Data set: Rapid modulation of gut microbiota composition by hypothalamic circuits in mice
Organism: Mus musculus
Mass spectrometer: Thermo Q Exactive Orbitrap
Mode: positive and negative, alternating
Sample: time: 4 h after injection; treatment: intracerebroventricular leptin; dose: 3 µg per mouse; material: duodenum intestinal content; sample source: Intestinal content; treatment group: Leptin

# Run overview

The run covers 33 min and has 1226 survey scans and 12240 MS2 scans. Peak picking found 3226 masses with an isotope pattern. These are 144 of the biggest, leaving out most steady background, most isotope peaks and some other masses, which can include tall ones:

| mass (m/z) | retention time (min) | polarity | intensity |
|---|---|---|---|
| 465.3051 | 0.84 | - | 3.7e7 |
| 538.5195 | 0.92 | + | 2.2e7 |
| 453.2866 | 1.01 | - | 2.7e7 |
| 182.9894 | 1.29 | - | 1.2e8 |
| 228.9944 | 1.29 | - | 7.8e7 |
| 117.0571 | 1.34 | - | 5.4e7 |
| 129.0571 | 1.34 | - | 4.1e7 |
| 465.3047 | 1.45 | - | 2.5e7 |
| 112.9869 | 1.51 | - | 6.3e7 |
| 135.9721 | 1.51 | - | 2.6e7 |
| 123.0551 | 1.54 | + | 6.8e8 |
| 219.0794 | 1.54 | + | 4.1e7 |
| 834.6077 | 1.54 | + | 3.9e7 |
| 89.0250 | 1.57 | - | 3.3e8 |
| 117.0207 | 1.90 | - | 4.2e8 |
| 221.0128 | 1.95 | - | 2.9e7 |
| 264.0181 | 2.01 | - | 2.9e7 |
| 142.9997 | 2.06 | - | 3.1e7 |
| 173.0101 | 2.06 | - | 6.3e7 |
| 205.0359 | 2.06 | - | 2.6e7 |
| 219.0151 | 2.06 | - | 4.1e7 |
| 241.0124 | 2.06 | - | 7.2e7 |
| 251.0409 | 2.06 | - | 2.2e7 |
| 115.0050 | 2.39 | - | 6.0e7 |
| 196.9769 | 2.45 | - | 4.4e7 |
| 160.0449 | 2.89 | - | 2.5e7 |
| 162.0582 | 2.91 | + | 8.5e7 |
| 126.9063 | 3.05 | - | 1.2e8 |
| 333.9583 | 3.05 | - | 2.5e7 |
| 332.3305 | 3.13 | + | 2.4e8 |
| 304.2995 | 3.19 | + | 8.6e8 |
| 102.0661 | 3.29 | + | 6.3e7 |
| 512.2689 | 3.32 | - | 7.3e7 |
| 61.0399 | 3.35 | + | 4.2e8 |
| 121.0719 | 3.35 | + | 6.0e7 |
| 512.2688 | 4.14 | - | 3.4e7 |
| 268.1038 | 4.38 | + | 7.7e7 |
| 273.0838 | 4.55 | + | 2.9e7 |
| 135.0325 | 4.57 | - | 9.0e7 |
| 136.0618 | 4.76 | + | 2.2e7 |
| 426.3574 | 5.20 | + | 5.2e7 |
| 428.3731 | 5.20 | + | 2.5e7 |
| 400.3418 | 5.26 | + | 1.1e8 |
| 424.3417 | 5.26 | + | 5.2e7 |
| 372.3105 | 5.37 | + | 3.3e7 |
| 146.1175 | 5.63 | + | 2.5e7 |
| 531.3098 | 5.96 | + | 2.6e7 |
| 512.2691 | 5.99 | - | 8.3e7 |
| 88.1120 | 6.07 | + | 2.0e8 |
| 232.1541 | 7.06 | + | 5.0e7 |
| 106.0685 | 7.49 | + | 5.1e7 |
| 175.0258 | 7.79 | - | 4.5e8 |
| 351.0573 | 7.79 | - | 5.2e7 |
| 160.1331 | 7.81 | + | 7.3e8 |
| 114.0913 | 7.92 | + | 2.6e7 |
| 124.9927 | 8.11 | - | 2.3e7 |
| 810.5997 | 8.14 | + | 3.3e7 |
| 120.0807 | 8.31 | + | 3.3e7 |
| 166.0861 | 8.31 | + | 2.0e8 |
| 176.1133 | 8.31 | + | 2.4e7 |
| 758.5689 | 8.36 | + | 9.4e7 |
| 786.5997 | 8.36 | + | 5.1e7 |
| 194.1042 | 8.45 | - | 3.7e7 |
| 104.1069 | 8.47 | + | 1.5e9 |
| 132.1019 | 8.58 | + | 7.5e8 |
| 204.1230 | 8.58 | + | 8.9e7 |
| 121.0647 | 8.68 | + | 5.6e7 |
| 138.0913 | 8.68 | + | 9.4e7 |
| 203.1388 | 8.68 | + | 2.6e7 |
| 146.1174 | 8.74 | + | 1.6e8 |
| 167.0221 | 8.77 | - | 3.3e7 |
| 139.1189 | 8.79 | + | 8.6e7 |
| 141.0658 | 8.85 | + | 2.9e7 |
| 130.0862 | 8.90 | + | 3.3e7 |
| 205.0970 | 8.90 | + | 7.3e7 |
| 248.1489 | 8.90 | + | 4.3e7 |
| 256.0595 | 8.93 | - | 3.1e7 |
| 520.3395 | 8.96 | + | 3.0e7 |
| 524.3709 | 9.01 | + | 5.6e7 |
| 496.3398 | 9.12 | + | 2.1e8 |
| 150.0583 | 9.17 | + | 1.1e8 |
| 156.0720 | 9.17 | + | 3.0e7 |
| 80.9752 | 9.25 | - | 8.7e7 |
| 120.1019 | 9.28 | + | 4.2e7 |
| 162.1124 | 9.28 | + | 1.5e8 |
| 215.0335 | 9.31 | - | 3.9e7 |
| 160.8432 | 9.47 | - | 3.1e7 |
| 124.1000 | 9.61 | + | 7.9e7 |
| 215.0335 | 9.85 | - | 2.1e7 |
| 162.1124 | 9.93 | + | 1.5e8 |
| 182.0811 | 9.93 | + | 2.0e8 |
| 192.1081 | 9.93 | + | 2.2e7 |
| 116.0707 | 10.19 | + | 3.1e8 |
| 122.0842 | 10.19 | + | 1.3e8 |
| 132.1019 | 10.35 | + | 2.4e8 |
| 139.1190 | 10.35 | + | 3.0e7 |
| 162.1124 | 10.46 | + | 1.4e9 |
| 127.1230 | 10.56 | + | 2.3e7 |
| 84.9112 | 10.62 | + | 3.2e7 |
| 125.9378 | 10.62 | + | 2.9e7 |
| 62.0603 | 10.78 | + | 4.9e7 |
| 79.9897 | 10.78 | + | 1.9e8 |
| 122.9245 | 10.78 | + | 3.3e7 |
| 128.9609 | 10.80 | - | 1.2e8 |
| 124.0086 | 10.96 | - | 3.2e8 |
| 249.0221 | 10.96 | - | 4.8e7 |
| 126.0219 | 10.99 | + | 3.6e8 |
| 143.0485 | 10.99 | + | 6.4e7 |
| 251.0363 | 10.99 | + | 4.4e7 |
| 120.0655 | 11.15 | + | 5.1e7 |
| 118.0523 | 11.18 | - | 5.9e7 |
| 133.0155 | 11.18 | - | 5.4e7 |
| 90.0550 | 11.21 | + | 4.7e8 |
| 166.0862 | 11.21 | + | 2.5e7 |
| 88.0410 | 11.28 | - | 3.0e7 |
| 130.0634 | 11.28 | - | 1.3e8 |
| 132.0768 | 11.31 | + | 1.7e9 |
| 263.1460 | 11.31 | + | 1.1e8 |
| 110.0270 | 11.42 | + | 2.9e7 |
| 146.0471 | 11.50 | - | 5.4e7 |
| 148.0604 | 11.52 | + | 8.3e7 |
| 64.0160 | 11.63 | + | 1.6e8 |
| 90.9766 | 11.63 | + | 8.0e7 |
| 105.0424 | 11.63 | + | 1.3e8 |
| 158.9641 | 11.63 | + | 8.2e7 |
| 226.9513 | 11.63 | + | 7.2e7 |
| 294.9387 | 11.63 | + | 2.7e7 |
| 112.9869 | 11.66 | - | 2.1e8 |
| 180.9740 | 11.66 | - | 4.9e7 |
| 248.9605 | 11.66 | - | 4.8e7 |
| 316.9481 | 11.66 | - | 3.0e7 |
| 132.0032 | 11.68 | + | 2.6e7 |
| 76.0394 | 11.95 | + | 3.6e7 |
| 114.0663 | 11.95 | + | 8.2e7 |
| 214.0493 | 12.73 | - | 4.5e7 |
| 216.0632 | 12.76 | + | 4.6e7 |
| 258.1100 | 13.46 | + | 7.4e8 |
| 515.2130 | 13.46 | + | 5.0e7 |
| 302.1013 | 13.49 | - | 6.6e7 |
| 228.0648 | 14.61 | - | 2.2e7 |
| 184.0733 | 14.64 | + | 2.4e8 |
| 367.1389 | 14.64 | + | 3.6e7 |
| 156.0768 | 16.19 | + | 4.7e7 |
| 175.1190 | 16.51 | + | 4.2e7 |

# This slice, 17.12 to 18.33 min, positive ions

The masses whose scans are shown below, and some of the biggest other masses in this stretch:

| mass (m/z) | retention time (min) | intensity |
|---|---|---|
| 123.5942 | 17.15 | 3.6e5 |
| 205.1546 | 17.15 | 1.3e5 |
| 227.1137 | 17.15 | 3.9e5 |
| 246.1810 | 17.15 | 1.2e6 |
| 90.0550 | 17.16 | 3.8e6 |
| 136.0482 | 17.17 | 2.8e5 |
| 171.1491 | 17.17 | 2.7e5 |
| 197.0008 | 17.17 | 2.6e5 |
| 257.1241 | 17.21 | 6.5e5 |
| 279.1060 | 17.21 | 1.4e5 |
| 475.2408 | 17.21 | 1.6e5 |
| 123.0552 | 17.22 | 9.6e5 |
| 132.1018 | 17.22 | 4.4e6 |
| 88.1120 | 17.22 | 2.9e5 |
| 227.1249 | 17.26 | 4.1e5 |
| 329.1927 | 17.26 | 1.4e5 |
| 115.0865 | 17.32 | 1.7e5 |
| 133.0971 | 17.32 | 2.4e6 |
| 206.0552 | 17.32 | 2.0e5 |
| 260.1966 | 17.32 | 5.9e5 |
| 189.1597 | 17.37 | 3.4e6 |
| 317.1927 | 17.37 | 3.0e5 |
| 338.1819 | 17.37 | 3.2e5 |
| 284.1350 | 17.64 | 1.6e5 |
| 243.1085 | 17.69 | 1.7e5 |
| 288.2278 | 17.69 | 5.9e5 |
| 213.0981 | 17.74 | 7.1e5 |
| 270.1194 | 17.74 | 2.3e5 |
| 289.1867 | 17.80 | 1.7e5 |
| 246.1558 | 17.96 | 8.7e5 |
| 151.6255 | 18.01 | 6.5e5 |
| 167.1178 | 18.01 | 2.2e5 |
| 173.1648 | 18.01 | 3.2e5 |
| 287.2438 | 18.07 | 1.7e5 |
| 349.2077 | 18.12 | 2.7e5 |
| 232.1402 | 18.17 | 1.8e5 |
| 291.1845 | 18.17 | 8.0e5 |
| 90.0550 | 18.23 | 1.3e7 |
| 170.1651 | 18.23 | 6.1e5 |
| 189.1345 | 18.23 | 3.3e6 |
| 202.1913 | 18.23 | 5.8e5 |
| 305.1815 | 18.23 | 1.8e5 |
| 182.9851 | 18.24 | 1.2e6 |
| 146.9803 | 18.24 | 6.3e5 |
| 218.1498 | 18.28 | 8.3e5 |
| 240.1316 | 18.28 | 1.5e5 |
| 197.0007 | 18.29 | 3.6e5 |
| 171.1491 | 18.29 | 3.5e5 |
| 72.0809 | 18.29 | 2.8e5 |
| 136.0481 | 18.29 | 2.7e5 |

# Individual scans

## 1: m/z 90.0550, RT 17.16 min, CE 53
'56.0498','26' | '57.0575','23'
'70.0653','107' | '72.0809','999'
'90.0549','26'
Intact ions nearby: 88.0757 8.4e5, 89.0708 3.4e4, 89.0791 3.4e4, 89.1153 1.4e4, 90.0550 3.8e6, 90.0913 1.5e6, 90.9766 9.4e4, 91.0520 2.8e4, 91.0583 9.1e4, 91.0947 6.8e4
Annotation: Best ion formula, uncertain: C3H8NO2+. Much of the strong signal is not assigned to this ion.

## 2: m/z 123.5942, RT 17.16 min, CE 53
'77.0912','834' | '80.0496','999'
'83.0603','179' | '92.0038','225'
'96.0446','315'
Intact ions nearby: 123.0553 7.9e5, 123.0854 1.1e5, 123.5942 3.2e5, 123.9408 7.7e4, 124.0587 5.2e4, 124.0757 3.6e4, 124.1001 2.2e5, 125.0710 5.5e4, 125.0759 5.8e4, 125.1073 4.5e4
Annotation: Unknown.

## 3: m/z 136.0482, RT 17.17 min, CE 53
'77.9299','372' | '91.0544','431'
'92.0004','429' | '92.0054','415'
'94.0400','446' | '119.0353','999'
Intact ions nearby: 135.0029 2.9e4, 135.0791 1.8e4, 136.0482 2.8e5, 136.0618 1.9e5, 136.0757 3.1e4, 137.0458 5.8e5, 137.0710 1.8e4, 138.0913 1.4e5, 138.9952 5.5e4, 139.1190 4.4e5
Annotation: Composition C4H7N3NaO+; not identified further. This ion alone may not settle the call.

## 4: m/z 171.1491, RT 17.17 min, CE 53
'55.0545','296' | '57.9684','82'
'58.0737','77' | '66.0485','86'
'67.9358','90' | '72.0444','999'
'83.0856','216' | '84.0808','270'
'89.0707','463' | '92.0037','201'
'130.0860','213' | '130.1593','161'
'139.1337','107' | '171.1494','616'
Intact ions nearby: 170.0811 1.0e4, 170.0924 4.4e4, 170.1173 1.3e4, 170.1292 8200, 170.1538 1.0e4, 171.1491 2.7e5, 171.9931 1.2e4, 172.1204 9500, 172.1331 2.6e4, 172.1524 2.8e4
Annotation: [M+H]+ of C9H18N2O; best candidate, uncertain: 3-Cyclohexyl-1,1-dimethylurea, CN(C)C(=O)NC1CCCCC1.
Annotated peaks: m/z 55.0545 C4H7+ loss of C5H12N2O; m/z 72.0444 C3H6NO+ loss of C6H13N; m/z 83.0856 C6H11+ loss of C3H8N2O; m/z 84.0808 C5H10N+ loss of C4H9NO; m/z 89.0707 C3H9N2O+ loss of C6H10; m/z 171.1494 C9H19N2O+ precursor
Structure candidates for C9H18N2O [M+H]+, most likely first: 3-Cyclohexyl-1,1-dimethylurea, CN(C)C(=O)NC1CCCCC1 0.59; N,N,4,4,6-pentamethyl-5,6-dihydro-1,3-oxazin-2-amine, CC1CC(C)(C)N=C(N(C)C)O1 0.10; none of these 0.31

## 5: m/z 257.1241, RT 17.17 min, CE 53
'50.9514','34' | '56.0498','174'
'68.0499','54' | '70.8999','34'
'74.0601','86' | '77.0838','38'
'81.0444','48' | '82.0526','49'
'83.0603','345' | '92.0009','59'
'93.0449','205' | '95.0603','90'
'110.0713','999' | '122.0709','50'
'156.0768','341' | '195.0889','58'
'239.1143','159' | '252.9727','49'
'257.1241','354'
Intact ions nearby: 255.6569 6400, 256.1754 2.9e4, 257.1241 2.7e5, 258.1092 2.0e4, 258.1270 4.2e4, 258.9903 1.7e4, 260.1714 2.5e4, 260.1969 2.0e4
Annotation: [M+H]+ of C10H16N4O4; a weak lead is Thr-His, CC(O)C(N)C(=O)NC(Cc1cnc[nH]1)C(=O)O or something close to it. Likely class: Carboxylic acids and derivatives.
Annotated peaks: m/z 56.0498 C3H6N+; m/z 68.0499 C4H6N+ loss of C6H11N3O4; m/z 74.0601 C3H8NO+ loss of C7H9N3O3; m/z 81.0444 C4H5N2+ loss of C6H12N2O4; m/z 83.0603 C4H7N2+ loss of C6H10N2O4; m/z 93.0449 C5H5N2+ loss of C5H12N2O4; m/z 95.0603 C5H7N2+ loss of C5H10N2O4; m/z 110.0713 C5H8N3+ loss of C5H9NO4; m/z 122.0709 C6H8N3+ loss of C4H9NO4; m/z 156.0768 C6H10N3O2+ loss of C4H7NO2; m/z 239.1143 C10H15N4O3+ loss of H2O; m/z 257.1241 C10H17N4O4+ precursor

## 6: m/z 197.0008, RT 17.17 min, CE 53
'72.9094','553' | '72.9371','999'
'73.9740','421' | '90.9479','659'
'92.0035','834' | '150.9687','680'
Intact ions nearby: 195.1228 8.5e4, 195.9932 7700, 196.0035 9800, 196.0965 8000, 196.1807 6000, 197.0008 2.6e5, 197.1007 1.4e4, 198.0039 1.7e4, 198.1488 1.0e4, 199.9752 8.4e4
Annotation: Likely inorganic or metal-containing ion.

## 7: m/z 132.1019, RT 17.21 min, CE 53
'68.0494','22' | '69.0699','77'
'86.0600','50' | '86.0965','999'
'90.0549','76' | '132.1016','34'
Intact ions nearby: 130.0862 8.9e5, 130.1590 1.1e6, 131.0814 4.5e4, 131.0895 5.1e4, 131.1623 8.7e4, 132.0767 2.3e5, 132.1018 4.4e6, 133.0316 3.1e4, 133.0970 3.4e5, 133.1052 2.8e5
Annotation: [M+H]+ of C6H13NO2; a weak lead is Leucine, CC(C)CC(N)C(=O)O or something close to it. Likely class: Carboxylic acids and derivatives.
Annotated peaks: m/z 69.0699 C5H9+ loss of CH5NO2; m/z 86.0600 C4H8NO+ loss of C2H6O; m/z 86.0965 C5H12N+ loss of CH2O2; m/z 90.0549 C3H8NO2+ loss of C3H6; m/z 132.1016 C6H14NO2+ precursor

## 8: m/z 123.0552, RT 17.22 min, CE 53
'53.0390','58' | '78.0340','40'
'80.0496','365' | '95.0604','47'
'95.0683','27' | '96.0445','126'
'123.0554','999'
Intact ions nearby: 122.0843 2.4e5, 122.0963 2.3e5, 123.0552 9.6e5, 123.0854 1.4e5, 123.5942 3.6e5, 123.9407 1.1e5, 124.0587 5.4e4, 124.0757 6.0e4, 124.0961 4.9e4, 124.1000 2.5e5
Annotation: [M+H]+ of C6H6N2O; best candidate, uncertain: Nicotinamide, NC(=O)c1cccnc1.
Annotated peaks: m/z 53.0390 C4H5+ loss of C2H2N2O; m/z 78.0340 C5H4N+ loss of CH3NO; m/z 80.0496 C5H6N+ loss of HNCO; m/z 95.0604 C5H7N2+ loss of CO; m/z 96.0445 C5H6NO+ loss of HCN; m/z 123.0554 C6H7N2O+ precursor
Structure candidates for C6H6N2O [M+H]+, most likely first: Nicotinamide, NC(=O)c1cccnc1 0.63; none of these 0.37

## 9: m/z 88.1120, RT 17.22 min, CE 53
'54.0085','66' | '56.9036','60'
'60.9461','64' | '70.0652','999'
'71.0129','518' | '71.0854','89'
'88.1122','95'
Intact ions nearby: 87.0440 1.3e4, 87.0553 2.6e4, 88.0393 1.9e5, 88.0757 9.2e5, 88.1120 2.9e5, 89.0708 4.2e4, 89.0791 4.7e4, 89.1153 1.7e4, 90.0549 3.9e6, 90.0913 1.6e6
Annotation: Composition C5H14N+; not identified further. The spectrum may be mixed.

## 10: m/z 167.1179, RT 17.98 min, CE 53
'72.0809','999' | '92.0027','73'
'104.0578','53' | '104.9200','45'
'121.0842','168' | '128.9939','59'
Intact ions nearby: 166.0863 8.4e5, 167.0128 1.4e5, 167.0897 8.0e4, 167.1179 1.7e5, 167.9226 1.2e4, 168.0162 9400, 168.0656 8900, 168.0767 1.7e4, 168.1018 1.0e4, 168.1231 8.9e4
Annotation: Low-mass fragments fit 72.0809 C4H10N+. The spectrum may be mixed.

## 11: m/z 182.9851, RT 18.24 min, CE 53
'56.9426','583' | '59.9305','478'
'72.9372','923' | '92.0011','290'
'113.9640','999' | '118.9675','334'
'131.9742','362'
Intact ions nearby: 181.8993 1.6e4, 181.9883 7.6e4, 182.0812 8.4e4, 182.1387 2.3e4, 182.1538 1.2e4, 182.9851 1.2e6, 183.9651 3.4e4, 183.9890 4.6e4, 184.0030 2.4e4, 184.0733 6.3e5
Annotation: Likely inorganic or metal-containing ion.

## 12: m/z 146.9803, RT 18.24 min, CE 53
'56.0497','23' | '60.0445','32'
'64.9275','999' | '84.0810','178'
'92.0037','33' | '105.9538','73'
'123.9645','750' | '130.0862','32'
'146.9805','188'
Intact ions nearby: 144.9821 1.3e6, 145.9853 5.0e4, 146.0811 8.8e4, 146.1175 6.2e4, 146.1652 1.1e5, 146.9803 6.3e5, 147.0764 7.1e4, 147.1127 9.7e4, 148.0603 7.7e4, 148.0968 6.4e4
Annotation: Likely inorganic or metal-containing ion.

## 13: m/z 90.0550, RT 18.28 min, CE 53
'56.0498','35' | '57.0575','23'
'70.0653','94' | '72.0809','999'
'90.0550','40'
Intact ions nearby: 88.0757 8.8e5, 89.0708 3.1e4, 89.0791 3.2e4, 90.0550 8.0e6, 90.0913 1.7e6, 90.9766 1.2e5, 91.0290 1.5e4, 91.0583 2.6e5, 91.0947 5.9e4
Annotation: Composition C3H8NO2+; not identified further. Much of the strong signal is not assigned to this ion.

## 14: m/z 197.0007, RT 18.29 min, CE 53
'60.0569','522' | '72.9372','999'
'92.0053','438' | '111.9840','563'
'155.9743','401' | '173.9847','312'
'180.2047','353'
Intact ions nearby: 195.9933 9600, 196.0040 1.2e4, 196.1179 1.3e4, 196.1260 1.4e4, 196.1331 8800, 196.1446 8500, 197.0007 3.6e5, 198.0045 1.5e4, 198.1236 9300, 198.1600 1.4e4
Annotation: Likely inorganic or metal-containing ion.

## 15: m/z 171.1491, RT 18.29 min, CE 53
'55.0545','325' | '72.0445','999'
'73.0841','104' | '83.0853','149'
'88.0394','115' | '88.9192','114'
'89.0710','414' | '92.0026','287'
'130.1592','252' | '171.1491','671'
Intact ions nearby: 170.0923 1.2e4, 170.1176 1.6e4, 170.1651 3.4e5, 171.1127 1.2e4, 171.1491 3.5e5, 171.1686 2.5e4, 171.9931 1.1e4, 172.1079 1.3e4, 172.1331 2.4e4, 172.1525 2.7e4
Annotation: [M+H]+ of C9H18N2O; best candidate, uncertain: 3-Cyclohexyl-1,1-dimethylurea, CN(C)C(=O)NC1CCCCC1.
Annotated peaks: m/z 55.0545 C4H7+ loss of C5H12N2O; m/z 72.0445 C3H6NO+ loss of C6H13N; m/z 83.0853 C6H11+ loss of C3H8N2O; m/z 89.0710 C3H9N2O+ loss of C6H10; m/z 171.1491 C9H19N2O+ precursor
Structure candidates for C9H18N2O [M+H]+, most likely first: 3-Cyclohexyl-1,1-dimethylurea, CN(C)C(=O)NC1CCCCC1 0.58; N,N,4,4,6-pentamethyl-5,6-dihydro-1,3-oxazin-2-amine, CC1CC(C)(C)N=C(N(C)C)O1 0.10; none of these 0.32

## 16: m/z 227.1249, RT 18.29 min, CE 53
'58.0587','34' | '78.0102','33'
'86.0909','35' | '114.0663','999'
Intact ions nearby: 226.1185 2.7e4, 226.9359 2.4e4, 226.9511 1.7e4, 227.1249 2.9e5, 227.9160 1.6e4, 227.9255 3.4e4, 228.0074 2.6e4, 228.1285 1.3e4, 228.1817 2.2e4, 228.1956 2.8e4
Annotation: Composition C8H15N6O2+; not identified further. This scan alone may not settle the call.
Annotated peaks: m/z 114.0663 C4H8N3O+ loss of C4H7N3O

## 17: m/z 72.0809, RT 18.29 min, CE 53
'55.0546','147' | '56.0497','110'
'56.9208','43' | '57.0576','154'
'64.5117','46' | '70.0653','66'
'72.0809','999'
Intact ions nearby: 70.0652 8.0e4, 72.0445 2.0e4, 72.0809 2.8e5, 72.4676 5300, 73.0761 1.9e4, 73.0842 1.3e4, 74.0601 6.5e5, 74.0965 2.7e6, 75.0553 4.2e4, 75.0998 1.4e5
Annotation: Composition C4H10N+; not identified further.
Annotated peaks: m/z 55.0546 C4H7+ loss of NH3; m/z 56.0497 C3H6N+ loss of CH4; m/z 72.0809 C4H10N+ precursor

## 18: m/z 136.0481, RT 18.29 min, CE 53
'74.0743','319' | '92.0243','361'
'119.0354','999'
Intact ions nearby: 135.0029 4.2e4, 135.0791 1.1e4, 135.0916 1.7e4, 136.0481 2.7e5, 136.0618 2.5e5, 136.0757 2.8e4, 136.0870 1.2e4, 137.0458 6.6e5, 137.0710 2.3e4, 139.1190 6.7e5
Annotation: Composition C4H7N3NaO+; not identified further. This ion alone may not settle the call. The spectrum may be mixed.

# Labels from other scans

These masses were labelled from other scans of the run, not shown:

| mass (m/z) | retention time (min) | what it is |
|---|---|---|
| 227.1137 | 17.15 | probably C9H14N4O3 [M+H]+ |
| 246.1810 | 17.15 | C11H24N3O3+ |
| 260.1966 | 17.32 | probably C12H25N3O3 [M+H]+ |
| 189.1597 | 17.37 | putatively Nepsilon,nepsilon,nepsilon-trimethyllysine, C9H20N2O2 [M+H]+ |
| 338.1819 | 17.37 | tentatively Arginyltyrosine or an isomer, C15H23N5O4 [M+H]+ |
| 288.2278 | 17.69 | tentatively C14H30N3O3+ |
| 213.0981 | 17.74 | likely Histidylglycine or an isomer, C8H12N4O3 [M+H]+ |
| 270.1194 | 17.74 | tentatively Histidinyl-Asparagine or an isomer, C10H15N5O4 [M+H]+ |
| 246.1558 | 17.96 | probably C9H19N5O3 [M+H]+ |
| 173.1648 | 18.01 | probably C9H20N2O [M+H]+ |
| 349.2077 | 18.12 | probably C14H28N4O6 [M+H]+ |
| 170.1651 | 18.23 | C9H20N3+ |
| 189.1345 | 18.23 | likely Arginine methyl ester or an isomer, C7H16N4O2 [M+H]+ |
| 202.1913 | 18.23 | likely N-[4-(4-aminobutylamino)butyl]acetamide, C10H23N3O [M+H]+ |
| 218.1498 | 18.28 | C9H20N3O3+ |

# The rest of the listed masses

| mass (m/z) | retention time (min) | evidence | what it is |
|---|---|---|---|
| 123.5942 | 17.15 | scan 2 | no label |
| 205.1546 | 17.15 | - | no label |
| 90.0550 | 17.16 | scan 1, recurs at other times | tentatively C3H8NO2+ (the spectrum may be mixed) (perhaps background, or a peak's tail) |
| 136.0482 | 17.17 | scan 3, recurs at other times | probably C4H7N3NaO+ (perhaps background, or a peak's tail) |
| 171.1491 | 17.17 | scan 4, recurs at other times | tentatively 3-Cyclohexyl-1,1-dimethylurea, C9H18N2O [M+H]+ (perhaps background, or a peak's tail) |
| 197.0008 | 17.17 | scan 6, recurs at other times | probably an inorganic or metal-containing ion (perhaps background, or a peak's tail) |
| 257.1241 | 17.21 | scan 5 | tentatively Thr-His or an isomer, C10H16N4O4 [M+H]+ |
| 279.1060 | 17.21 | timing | probably [M+Na]+ of the molecule that gives 257.1241 (tentatively Thr-His or an isomer) |
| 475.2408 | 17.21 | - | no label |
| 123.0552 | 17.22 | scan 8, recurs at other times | tentatively Nicotinamide, C6H6N2O [M+H]+ (perhaps background, or a peak's tail) |
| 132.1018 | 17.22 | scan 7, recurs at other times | tentatively Leucine or an isomer, C6H13NO2 [M+H]+ (perhaps background, or a peak's tail) |
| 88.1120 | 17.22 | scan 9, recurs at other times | probably C5H14N+ (the spectrum may be mixed) (perhaps background, or a peak's tail) |
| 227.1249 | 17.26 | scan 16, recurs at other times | probably C8H15N6O2+ (perhaps background, or a peak's tail) |
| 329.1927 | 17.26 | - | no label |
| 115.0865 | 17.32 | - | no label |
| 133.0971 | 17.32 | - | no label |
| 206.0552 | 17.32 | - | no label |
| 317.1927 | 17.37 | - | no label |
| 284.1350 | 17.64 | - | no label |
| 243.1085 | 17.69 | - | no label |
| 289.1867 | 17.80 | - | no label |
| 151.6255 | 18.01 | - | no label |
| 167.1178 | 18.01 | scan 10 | no label |
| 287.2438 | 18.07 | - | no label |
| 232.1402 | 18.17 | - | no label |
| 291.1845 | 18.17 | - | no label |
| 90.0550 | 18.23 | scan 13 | probably C3H8NO2+ (the spectrum may be mixed) |
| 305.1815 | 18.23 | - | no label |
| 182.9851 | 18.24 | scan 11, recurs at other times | probably an inorganic or metal-containing ion (perhaps background, or a peak's tail) |
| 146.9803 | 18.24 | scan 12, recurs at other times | probably an inorganic or metal-containing ion (perhaps background, or a peak's tail) |
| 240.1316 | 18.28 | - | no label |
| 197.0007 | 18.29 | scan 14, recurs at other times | probably an inorganic or metal-containing ion (perhaps background, or a peak's tail) |
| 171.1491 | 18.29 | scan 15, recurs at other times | tentatively 3-Cyclohexyl-1,1-dimethylurea, C9H18N2O [M+H]+ (perhaps background, or a peak's tail) |
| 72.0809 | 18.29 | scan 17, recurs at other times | C4H10N+ (perhaps background, or a peak's tail) |
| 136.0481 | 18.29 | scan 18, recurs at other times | probably C4H7N3NaO+ (the spectrum may be mixed) (perhaps background, or a peak's tail) |

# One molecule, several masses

- At 17.21 min, 2 masses probably come from one molecule, tentatively Thr-His or an isomer (C10H16N4O4): 257.1241 [M+H]+ and 279.1060 [M+Na]+.